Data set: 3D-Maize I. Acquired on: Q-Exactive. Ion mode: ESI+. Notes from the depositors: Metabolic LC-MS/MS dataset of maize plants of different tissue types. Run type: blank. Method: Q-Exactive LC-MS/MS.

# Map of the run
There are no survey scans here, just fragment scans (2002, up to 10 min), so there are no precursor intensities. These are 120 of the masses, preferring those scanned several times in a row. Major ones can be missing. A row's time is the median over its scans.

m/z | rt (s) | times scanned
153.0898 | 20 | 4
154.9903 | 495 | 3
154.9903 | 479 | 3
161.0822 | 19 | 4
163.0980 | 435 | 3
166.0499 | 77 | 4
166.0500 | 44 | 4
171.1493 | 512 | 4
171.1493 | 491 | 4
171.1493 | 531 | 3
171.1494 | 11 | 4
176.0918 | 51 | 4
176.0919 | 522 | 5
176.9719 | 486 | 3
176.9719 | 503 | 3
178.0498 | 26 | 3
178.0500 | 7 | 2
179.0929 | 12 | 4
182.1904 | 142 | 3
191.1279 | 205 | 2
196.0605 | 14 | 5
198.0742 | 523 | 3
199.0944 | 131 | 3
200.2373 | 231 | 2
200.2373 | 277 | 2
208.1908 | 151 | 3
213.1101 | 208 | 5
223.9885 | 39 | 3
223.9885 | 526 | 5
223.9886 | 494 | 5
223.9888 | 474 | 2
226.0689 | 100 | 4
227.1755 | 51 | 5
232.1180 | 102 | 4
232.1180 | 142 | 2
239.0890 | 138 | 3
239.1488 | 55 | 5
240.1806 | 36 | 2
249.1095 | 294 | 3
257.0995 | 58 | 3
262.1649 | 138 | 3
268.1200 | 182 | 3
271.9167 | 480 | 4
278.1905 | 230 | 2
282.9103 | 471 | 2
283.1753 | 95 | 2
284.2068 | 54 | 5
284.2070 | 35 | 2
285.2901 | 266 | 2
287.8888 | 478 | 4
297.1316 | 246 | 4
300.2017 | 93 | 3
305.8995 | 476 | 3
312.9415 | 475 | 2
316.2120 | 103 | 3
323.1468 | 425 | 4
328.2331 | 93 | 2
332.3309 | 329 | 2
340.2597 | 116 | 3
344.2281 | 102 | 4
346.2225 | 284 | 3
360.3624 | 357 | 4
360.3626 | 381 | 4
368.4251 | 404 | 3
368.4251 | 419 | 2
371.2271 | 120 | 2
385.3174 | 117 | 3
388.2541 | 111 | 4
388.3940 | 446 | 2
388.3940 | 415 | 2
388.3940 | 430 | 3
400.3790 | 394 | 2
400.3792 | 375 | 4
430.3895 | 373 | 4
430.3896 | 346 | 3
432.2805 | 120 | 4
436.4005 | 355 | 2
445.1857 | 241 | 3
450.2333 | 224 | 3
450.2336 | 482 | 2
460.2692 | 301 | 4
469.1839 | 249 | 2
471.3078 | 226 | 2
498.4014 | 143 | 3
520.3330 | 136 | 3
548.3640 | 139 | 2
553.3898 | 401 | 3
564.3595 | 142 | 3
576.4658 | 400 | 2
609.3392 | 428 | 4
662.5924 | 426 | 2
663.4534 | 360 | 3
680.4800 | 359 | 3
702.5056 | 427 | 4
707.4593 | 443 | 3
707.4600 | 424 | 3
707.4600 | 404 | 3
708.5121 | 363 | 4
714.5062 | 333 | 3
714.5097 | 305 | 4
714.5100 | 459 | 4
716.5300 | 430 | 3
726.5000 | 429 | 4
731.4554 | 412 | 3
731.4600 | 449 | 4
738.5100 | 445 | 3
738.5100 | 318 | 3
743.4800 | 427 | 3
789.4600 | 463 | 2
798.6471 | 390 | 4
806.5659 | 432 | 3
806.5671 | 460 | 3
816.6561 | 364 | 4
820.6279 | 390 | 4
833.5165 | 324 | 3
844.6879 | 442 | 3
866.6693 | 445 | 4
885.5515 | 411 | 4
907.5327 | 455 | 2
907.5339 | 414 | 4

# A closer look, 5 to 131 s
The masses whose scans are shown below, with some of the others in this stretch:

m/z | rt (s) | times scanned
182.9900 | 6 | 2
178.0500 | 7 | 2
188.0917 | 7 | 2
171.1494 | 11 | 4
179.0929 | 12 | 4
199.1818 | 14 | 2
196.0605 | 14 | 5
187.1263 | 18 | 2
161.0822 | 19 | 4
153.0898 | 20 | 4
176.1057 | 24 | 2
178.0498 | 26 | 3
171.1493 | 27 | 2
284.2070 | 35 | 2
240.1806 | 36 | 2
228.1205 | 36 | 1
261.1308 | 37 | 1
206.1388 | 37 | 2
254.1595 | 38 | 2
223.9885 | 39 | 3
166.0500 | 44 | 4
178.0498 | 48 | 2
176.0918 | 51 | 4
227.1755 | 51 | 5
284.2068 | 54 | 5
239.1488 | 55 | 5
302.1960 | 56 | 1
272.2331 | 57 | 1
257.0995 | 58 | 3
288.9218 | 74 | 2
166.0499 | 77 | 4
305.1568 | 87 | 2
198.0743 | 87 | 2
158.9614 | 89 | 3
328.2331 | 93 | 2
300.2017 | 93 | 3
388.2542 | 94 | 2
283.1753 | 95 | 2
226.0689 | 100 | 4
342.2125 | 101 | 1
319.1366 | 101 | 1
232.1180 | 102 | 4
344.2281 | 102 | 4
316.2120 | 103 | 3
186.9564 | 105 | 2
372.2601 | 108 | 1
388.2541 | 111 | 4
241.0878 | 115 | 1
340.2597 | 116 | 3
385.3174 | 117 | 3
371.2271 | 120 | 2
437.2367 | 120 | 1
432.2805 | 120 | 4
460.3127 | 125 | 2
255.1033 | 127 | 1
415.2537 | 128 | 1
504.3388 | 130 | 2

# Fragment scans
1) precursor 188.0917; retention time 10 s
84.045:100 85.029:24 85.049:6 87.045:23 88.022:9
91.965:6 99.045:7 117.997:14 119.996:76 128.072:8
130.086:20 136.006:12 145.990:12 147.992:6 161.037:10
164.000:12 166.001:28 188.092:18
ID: Ion formula C8H14NO4+; adduct and structure open. A better scan would help confirm this. (p = 0.96).
Annotated peaks:
188.092 = C8H14NO4+ (precursor)
130.086 = C6H12NO2+ (C2H2O2 lost)
128.072 = C6H10NO2+ (C2H4O2 lost)
99.045 = C5H7O2+ (C3H7NO2 lost)
87.045 = C4H7O2+
85.029 = C4H5O2+
84.045 = C4H6NO+

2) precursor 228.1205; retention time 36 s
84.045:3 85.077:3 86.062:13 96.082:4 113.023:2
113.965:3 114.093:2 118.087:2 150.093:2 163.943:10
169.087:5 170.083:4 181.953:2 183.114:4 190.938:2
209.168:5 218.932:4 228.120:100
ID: Ion formula C9H19NNaO4+; adduct and structure open. This ion alone may not settle the call.

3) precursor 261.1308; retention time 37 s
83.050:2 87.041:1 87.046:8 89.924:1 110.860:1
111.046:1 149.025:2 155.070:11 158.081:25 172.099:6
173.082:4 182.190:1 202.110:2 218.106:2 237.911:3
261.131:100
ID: Best ion formula, uncertain: C10H22NaO6+. This ion alone may not settle the call.

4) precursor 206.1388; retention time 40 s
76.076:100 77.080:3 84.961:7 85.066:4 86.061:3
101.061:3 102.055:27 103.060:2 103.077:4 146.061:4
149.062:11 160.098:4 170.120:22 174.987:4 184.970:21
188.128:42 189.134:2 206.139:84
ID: [M+H]+ of C9H19NO4; a weak lead is Dexpanthenol, CC(C)(CO)C(O)C(=O)NCCCO or something close to it. A better scan would help confirm this. (p = 0.64).
Annotated peaks:
206.139 = C9H20NO4+ (precursor)
188.128 = C9H18NO3+ (H2O lost)
160.098 = C7H14NO3+ (C2H6O lost)
102.055 = C4H8NO2+
85.066 = C5H9O+
76.076 = C3H10NO+
Chance of each structure for C9H19NO4 [M+H]+:
23% Dexpanthenol, CC(C)(CO)C(O)C(=O)NCCCO
77% none of these

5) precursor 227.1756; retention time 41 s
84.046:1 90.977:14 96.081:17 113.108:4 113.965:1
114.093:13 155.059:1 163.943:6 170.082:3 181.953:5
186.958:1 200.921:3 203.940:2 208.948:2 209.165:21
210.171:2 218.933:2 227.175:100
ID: Best ion formula, uncertain: C12H23N2O2+.

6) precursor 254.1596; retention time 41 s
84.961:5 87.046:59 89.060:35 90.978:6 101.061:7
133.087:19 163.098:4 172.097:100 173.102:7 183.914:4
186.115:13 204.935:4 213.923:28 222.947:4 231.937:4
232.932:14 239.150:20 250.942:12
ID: Best ion formula, uncertain: C10H24NO6+. (p = 0.86).
Annotated peaks:
172.097 = C8H14NO3+
133.087 = C6H13O3+
101.061 = C5H9O2+
89.060 = C4H9O2+

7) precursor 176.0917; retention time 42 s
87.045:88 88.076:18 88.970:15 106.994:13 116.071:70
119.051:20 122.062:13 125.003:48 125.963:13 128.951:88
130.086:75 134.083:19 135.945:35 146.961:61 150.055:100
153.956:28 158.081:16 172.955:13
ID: C7H14NO4+; most likely C7H13NO4 as [M+H]+. No structure assigned. Some main peaks are unassigned, so the spectrum may be mixed.

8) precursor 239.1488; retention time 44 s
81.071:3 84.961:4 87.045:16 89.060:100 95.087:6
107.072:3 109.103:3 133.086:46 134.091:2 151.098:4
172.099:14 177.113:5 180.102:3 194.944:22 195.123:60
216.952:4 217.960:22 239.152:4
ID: [M+H]+ of C10H22O6, probably pentaethylene glycol, OCCOCCOCCOCCOCCO. (p = 0.77).
Annotated peaks:
239.152 = C10H23O6+ (precursor)
195.123 = C8H19O5+ (C2H4O lost)
177.113 = C8H17O4+ (*CCOCCOCCOCCO)
151.098 = C6H15O4+ (*OCCOCCOCCO)
133.086 = C6H13O3+ (*CCOCCOCCO)
95.087 = C7H11+
89.060 = C4H9O2+ (*CCOCCO)
87.045 = C4H7O2+
Chance of each structure for C10H22O6 [M+H]+:
77% pentaethylene glycol, OCCOCCOCCOCCOCCO
23% none of these

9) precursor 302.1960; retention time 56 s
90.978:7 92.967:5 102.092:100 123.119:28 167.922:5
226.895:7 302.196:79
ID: Formula candidates: C15H28NO5+ 0.13. By mass alone: 102.092 C5H12NO+.

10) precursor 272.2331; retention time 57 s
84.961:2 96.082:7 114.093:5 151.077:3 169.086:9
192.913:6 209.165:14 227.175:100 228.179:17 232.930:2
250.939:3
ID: Losses from the precursor: C2H7N to 227.175. By mass alone: 114.093 C6H12NO+.

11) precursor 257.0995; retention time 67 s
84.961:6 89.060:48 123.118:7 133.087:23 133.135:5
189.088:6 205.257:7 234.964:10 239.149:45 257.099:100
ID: By mass alone: 133.087 C6H13O3+, 89.060 C4H9O2+. Possible markers: 133.087 (polyethylene glycol unit), 89.060 (polyethylene glycol unit).

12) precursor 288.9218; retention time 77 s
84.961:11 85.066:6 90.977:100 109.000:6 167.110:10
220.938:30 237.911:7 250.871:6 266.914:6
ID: Likely inorganic or metal-containing ion. (p = 0.80)

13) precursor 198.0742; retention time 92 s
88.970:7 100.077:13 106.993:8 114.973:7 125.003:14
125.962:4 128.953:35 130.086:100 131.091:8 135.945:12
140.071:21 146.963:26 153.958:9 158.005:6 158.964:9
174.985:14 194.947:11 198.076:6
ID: Ion formula C7H13NNaO4+; adduct and structure open. This ion alone may not settle the call. Some main peaks are unassigned, so the spectrum may be mixed.

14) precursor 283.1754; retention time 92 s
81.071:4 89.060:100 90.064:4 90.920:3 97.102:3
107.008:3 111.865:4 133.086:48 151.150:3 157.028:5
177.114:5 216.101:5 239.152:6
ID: [M+H]+ of C12H26O7, probably Hexaethylene glycol, OCCOCCOCCOCCOCCOCCO. (p = 0.81).
Annotated peaks:
133.086 = C6H13O3+ (*CCOCCOCCO)
89.060 = C4H9O2+ (*CCOCCO)
81.071 = C6H9+
Chance of each structure for C12H26O7 [M+H]+:
81% Hexaethylene glycol, OCCOCCOCCOCCOCCOCCO
19% none of these

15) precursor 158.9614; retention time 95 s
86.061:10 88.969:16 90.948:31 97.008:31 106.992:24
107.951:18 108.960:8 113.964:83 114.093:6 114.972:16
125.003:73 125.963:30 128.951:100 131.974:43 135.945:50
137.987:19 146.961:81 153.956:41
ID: Likely salt cluster ion. (p = 0.80)

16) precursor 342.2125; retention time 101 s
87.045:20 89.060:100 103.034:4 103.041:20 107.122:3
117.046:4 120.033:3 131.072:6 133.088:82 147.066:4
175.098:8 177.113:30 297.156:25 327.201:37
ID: Best ion formula, uncertain: C14H32NO8+. The call may need more than this one scan. (p = 0.64).
Annotated peaks:
297.156 = C12H25O8+ (C2H7N lost)
177.113 = C8H17O4+
147.066 = C6H11O4+
133.088 = C6H13O3+
131.072 = C6H11O3+
89.060 = C4H9O2+
87.045 = C4H7O2+

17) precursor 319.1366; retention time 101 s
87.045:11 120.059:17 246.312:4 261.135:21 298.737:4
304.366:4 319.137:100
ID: Best ion formula, uncertain: C12H24NaO8+. (p = 0.51).
Annotated peaks:
319.137 = C12H24NaO8+ (precursor)
261.135 = C12H21O6+
87.045 = C4H7O2+

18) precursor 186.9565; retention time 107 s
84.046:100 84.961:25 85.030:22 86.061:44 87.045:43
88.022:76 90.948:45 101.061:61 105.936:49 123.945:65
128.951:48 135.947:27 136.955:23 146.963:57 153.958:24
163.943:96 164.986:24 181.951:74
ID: Likely inorganic or metal-containing ion. (p = 0.80)

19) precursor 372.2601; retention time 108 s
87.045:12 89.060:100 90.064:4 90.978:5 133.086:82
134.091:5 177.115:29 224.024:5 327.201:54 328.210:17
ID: C16H38NO8+; most likely C16H34O8 as [M+NH4]+. No structure assigned. A better scan would help confirm this. (p = 0.88).
Annotated peaks:
133.086 = C6H13O3+
89.060 = C4H9O2+
87.045 = C4H7O2+
Chance of each structure for C16H34O8 [M+NH4]+:
16% CCOCCOCCOCCOCCOCCOCCOCCO
84% none of these

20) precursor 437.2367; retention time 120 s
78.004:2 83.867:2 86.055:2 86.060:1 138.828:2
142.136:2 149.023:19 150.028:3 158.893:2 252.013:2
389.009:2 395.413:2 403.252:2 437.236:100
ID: Tentatively Nonaethylene glycol, OCCOCCOCCOCCOCCOCCOCCOCCOCCO (C18H38O10, [M+Na]+). This ion alone may not settle the call. (p = 0.54).
Annotated peaks:
437.236 = C18H38NaO10+ (precursor)
149.023 = C8H5O3+

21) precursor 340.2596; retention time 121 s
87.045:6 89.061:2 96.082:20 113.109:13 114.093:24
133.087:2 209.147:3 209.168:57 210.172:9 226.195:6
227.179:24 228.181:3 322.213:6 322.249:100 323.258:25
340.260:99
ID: Ion formula C18H34N3O3+; adduct and structure open. A better scan would help confirm this.

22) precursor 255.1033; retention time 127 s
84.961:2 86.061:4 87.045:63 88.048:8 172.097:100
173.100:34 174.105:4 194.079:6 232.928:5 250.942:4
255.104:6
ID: Tentatively 2-[acetyl(2-acetyloxyethyl)amino]ethyl acetate, CC(=O)OCCN(CCOC(C)=O)C(C)=O (C10H17NO5, [M+Na]+). What was isolated is the M+1 isotope of that ion. (p = 0.56)

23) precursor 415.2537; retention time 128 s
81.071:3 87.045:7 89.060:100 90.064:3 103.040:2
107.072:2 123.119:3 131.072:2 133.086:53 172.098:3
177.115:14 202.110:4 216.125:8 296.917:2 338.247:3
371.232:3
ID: [M+H]+ of C18H38O10; a weak lead is Nonaethylene glycol, OCCOCCOCCOCCOCCOCCOCCOCCOCCO or something close to it. This ion alone may not settle the call. (p = 0.51).
Annotated peaks:
133.086 = C6H13O3+
89.060 = C4H9O2+
87.045 = C4H7O2+

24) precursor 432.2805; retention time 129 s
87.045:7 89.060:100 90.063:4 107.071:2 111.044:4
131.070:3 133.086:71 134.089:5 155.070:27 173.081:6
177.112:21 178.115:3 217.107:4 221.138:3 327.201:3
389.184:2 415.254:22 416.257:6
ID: Appears at about the same time as scan 20, and together they fit one molecule, C18H38O10, as [M+Na]+ there and [M+NH4]+ here. [M+NH4]+ of C18H38O10, probably Nonaethylene glycol, OCCOCCOCCOCCOCCOCCOCCOCCOCCO. (p = 0.86). Likely class: Organooxygen compounds.
Annotated peaks:
177.112 = C8H17O4+ (*CCOCCOCCOCCO)
173.081 = C8H13O4+
155.070 = C8H11O3+
133.086 = C6H13O3+ (*CCOCCOCCO)
89.060 = C4H9O2+ (*CCOCCO)
87.045 = C4H7O2+
Chance of each structure for C18H38O10 [M+NH4]+:
86% Nonaethylene glycol, OCCOCCOCCOCCOCCOCCOCCOCCOCCO
14% none of these

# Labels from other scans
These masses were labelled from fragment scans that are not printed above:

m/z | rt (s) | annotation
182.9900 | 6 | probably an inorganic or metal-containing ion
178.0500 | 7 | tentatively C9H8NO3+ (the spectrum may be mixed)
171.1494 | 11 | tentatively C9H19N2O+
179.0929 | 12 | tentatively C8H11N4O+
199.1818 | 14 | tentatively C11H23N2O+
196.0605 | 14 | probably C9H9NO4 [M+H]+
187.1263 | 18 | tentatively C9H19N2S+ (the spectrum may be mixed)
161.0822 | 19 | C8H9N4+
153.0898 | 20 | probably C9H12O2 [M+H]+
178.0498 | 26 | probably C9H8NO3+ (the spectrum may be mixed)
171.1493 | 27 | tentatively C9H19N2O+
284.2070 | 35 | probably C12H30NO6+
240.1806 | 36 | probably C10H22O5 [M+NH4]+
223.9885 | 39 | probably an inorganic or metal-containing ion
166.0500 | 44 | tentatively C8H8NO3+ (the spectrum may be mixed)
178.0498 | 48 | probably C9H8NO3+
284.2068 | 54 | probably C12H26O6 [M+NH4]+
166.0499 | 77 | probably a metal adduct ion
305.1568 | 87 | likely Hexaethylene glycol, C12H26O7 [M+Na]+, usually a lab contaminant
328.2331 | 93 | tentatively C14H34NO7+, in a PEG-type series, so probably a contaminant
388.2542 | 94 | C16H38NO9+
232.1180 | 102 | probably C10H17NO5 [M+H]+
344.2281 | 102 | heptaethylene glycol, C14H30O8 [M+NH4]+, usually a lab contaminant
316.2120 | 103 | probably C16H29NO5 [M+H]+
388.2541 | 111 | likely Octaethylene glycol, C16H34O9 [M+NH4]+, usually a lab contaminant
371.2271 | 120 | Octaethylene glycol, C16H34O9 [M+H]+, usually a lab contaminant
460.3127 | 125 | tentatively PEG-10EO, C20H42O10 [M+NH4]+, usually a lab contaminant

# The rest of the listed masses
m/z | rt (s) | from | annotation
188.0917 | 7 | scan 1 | probably C8H14NO4+
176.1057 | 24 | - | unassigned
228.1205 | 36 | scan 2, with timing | probably [M+Na]+ of the molecule that gives 206.1388 (tentatively Dexpanthenol or an isomer)
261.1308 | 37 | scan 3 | tentatively C10H22NaO6+
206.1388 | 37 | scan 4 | tentatively Dexpanthenol or an isomer, C9H19NO4 [M+H]+
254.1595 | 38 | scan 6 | tentatively C10H24NO6+
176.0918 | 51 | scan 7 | probably C7H13NO4 [M+H]+ (the spectrum may be mixed)
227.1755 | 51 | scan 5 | tentatively C12H23N2O2+
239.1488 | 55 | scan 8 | likely pentaethylene glycol, C10H22O6 [M+H]+, usually a lab contaminant
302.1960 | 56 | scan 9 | unassigned
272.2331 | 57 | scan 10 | unassigned
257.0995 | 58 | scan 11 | unassigned
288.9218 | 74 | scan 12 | probably an inorganic or metal-containing ion
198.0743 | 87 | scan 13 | probably C7H13NNaO4+ (the spectrum may be mixed)
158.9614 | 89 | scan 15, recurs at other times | probably a salt cluster ion (perhaps background, or a peak's tail)
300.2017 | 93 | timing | probably [M+NH4]+ of the molecule that gives 283.1753 (likely Hexaethylene glycol), usually a lab contaminant
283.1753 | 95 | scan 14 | likely Hexaethylene glycol, C12H26O7 [M+H]+, usually a lab contaminant
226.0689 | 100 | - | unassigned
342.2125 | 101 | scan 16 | tentatively C14H32NO8+
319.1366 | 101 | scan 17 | tentatively C12H24NaO8+
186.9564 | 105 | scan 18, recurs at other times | probably an inorganic or metal-containing ion (perhaps background, or a peak's tail)
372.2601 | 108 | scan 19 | probably C16H34O8 [M+NH4]+, in a PEG-type series, so probably a contaminant
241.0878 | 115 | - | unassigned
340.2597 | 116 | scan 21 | probably C18H34N3O3+
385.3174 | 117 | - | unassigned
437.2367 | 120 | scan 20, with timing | probably [M+Na]+ of the molecule that gives 432.2805 (likely Nonaethylene glycol), usually a lab contaminant
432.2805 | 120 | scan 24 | likely Nonaethylene glycol, C18H38O10 [M+NH4]+, usually a lab contaminant
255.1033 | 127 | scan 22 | perhaps an isotope peak of C10H17NNaO5+
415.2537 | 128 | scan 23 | tentatively Nonaethylene glycol or an isomer, C18H38O10 [M+H]+, usually a lab contaminant
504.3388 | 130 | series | probably a PEG-type polymer or detergent, in a series 44.026 Da apart in neutral mass

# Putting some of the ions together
- At 37 s, 2 masses probably come from one molecule, tentatively Dexpanthenol or an isomer (C9H19NO4): 206.1388 [M+H]+ and 228.1205 [M+Na]+.
- At 95 s, 2 masses probably come from one molecule, likely Hexaethylene glycol (C12H26O7), usually a lab contaminant: 283.1753 [M+H]+ and 300.2017 [M+NH4]+.
- At 120 s, 2 masses probably come from one molecule, likely Nonaethylene glycol (C18H38O10), usually a lab contaminant: 432.2805 [M+NH4]+ and 437.2367 [M+Na]+.